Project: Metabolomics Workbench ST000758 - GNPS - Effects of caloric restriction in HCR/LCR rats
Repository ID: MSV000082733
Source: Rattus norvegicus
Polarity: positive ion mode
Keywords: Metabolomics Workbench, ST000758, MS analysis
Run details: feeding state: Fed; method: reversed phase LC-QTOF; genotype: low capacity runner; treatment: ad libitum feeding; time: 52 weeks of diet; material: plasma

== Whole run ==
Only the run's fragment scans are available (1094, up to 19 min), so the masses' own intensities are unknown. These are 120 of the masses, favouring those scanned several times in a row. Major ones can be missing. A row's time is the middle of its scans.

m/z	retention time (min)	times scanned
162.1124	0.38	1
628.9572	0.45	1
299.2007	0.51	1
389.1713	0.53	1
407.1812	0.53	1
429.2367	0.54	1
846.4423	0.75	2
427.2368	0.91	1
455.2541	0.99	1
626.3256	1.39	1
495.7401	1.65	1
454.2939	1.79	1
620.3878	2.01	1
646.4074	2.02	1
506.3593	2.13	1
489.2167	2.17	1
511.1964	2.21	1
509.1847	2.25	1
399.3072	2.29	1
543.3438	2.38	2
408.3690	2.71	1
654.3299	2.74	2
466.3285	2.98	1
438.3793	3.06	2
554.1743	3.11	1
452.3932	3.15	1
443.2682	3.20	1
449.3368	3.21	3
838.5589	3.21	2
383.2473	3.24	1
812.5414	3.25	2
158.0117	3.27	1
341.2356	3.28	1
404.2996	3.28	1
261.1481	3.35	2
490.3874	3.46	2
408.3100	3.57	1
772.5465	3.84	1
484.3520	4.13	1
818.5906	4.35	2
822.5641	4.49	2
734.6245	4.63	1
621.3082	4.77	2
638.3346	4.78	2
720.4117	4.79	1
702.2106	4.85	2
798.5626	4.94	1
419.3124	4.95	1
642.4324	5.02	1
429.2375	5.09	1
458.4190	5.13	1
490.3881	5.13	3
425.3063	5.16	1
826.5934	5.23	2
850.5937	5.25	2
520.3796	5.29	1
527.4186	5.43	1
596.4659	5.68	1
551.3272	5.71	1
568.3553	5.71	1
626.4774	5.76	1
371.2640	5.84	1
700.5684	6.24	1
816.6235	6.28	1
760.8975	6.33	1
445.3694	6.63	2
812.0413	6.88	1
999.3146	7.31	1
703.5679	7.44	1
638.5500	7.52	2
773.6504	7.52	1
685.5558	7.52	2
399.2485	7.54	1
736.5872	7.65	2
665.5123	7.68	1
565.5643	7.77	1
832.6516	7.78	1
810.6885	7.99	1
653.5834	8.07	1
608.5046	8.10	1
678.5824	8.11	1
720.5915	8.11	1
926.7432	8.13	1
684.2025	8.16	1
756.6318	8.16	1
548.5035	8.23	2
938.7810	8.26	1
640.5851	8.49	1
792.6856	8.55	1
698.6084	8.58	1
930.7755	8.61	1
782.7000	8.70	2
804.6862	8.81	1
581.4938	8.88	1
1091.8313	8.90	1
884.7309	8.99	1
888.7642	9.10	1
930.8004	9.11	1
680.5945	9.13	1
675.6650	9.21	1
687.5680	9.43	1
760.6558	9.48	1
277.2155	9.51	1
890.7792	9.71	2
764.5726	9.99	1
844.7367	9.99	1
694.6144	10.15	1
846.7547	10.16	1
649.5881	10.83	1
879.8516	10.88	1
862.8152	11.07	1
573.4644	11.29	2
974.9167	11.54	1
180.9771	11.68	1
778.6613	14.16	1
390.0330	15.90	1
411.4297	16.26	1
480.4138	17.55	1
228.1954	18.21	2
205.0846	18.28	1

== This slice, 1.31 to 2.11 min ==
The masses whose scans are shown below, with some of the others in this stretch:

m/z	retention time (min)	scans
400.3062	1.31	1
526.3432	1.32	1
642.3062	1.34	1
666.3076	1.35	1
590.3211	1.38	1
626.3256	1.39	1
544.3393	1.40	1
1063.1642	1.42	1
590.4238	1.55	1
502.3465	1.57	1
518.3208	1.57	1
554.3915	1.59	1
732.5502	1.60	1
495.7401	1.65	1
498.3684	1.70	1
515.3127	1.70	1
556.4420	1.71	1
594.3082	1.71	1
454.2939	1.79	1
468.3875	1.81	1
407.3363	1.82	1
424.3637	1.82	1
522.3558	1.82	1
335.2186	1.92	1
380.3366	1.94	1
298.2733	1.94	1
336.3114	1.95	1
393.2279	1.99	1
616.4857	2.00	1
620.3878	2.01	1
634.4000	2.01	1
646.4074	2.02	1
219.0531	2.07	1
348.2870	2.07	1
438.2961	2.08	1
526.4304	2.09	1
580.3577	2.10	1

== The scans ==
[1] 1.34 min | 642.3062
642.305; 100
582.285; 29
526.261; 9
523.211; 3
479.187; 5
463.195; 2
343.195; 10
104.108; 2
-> [2M+NH4]+ of C19H20O4; a weak lead is Benzyl butyl phthalate, CCCCOC(=O)c1ccccc1C(=O)OCc1ccccc1 or something close to it. This ion alone may not settle the call. (p = 0.61).
Annotated peaks: 642.305: precursor; 582.285: C36H40NO6+ loss of C2H4O2; 526.261: C33H36NO5+; 523.211: C33H31O6+; 479.187: C31H27O5+; 343.195: C24H25NO+•; 104.108: C5H14NO+

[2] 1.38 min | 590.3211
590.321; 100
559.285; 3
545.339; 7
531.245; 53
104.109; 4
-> The ion is C30H50NNaO7P+. This ion alone may not settle the call.

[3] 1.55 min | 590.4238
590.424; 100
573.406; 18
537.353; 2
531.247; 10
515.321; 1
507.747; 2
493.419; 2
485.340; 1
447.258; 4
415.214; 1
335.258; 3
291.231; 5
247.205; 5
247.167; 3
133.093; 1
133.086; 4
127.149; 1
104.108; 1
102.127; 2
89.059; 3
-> Ion formula probably C31H60NO9+. This scan alone may not settle the call.

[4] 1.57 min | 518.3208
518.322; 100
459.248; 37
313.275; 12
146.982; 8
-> A weak lead: LPC 16:0, C24H50NO7P, [M+Na]+. (p = 0.63).
Annotated peaks: 518.322: precursor; 459.248: C21H41NaO7P+ loss of C3H9N; 313.275: C19H37O3+; 146.982: C2H5NaO4P+

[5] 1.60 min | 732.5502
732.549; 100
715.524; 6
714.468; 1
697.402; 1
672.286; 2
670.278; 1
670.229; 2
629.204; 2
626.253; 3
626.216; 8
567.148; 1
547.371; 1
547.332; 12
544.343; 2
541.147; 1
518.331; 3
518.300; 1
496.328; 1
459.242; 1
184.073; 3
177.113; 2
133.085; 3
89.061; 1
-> Precursor loses NH3 to 715.524. Small ions: 89.061 C4H9O2+.

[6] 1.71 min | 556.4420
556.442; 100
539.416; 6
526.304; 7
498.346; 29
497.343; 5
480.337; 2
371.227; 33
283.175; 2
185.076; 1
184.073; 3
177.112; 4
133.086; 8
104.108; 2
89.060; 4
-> [M+NH4]+ of C28H58O9; a weak lead is Octaethylene glycol monododecyl ether, CCCCCCCCCCCCOCCOCCOCCOCCOCCOCCOCCOCCO or something close to it. (p = 0.60). Class: Organooxygen compounds.
Annotated peaks: 556.442: precursor; 539.416: C28H59O9+ loss of NH3; 371.227: C16H35O9+; 283.175: C12H27O7+; 177.112: C8H17O4+; 133.086: C6H13O3+; 89.060: C4H9O2+

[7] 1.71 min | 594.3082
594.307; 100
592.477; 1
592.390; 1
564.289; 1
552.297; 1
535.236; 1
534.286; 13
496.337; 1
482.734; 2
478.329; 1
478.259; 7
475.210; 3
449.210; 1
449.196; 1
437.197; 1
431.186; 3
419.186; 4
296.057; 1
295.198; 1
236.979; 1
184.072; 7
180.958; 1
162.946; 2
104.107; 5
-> Precursor loses C2H4O2 to 534.286. Small ions: 104.107 C5H14NO+.

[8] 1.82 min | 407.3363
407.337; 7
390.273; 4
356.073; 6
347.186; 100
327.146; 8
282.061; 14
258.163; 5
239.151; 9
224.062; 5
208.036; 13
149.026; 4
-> Ion formula probably C22H47O6+. This scan alone may not settle the call. Some main peaks are unassigned, so the spectrum may be mixed.

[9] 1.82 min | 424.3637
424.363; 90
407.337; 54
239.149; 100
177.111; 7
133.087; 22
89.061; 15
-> [M+NH4]+ of C22H46O6; probably Laureth-5, CCCCCCCCCCCCOCCOCCOCCOCCOCCO or a near isomer. (p = 0.78). Class: Organooxygen compounds.
Annotated peaks: 424.363: precursor; 407.337: C22H47O6+ loss of NH3; 239.149: C10H23O6+

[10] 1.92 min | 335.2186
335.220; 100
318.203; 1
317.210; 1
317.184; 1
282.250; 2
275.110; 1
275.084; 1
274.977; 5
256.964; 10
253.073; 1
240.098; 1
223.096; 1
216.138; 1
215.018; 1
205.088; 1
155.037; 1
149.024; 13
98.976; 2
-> Ion formula probably C18H32NaO4+. This ion alone may not settle the call.

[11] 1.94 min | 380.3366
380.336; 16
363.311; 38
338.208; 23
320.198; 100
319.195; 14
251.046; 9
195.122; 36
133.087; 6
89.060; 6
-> The ion is C20H46NO5+. This scan alone may not settle the call. Some main peaks are unassigned, so the spectrum may be mixed.

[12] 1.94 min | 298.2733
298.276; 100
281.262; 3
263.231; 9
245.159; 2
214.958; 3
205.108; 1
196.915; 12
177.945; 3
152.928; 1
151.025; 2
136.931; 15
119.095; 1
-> Ion formula probably C18H36NO2+.

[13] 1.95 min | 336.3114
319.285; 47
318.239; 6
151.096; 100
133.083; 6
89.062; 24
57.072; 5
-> [M+NH4]+ of C18H38O4; probably Triethylene Glycol Monododecyl Ether, CCCCCCCCCCCCOCCOCCOCCO or a near isomer. (p = 0.73). Class: Organooxygen compounds. This scan alone may not settle the call.
Annotated peaks: 319.285: C18H39O4+ loss of NH3; 151.096: C6H15O4+

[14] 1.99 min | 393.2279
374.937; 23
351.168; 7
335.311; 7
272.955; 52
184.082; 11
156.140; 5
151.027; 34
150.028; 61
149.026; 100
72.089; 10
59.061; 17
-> The ion is C22H33O6+. This scan alone may not settle the call. Some main peaks are unassigned, so the spectrum may be mixed.

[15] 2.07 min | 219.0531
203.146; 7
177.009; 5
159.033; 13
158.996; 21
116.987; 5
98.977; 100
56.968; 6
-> Likely metal adduct ion. (p = 0.60)

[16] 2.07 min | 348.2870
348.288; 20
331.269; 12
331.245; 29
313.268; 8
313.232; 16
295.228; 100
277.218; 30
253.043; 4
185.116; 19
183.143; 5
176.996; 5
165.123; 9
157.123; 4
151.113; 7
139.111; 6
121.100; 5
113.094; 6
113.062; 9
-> Ion formula probably C22H38NO2+. This scan alone may not settle the call.

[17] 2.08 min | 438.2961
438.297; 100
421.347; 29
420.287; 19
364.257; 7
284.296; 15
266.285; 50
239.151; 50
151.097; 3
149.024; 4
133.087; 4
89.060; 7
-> Ion formula probably C21H45NO6P+. (p = 0.53).
Annotated peaks: 438.297: precursor; 420.287: C21H43NO5P+ loss of H2O; 284.296: C18H38NO+; 266.285: C18H36N+; 239.151: C13H21NO3+•; 149.024: C8H5O3+

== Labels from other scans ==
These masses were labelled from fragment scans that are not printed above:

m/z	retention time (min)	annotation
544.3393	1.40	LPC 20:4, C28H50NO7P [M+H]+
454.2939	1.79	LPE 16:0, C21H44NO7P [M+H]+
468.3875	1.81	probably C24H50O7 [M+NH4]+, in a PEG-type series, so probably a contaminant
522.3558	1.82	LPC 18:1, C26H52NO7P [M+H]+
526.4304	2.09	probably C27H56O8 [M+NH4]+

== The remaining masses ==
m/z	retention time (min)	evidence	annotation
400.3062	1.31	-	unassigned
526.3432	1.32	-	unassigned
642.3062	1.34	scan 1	tentatively Benzyl butyl phthalate or an isomer, C19H20O4 [2M+NH4]+, usually a lab contaminant
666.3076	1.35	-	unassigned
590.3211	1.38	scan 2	probably C30H50NNaO7P+
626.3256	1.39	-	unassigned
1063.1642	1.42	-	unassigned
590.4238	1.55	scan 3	tentatively C31H60NO9+
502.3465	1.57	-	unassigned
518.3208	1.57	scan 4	tentatively LPC 16:0, C24H50NO7P [M+Na]+
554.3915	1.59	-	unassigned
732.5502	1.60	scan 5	unassigned
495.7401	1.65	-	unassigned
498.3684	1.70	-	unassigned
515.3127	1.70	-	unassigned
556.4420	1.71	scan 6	tentatively Octaethylene glycol monododecyl ether or an isomer, C28H58O9 [M+NH4]+, usually a lab contaminant
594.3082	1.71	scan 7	unassigned
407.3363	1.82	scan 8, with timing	probably [M+H]+ of the molecule that gives 424.3637 (likely Laureth-5 or an isomer), usually a lab contaminant
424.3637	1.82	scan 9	likely Laureth-5 or an isomer, C22H46O6 [M+NH4]+, usually a lab contaminant
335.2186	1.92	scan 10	tentatively C18H32NaO4+
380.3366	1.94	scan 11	probably C20H46NO5+ (the spectrum may be mixed), in a PEG-type series, so probably a contaminant
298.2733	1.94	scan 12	tentatively C18H36NO2+
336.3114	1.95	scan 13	likely Triethylene Glycol Monododecyl Ether or an isomer, C18H38O4 [M+NH4]+, usually a lab contaminant
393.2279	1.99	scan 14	probably C22H33O6+ (the spectrum may be mixed)
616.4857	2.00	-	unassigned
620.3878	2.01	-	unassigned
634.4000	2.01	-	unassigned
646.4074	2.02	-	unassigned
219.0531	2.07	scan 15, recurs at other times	probably a metal adduct ion (perhaps background, or a peak's tail)
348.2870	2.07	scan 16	tentatively C22H38NO2+
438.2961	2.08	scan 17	tentatively C21H45NO6P+
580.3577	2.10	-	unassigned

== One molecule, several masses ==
- At 1.82 min, 2 masses probably come from one molecule, likely Laureth-5 or an isomer (C22H46O6), usually a lab contaminant: 424.3637 [M+NH4]+ and 407.3363 [M+H]+.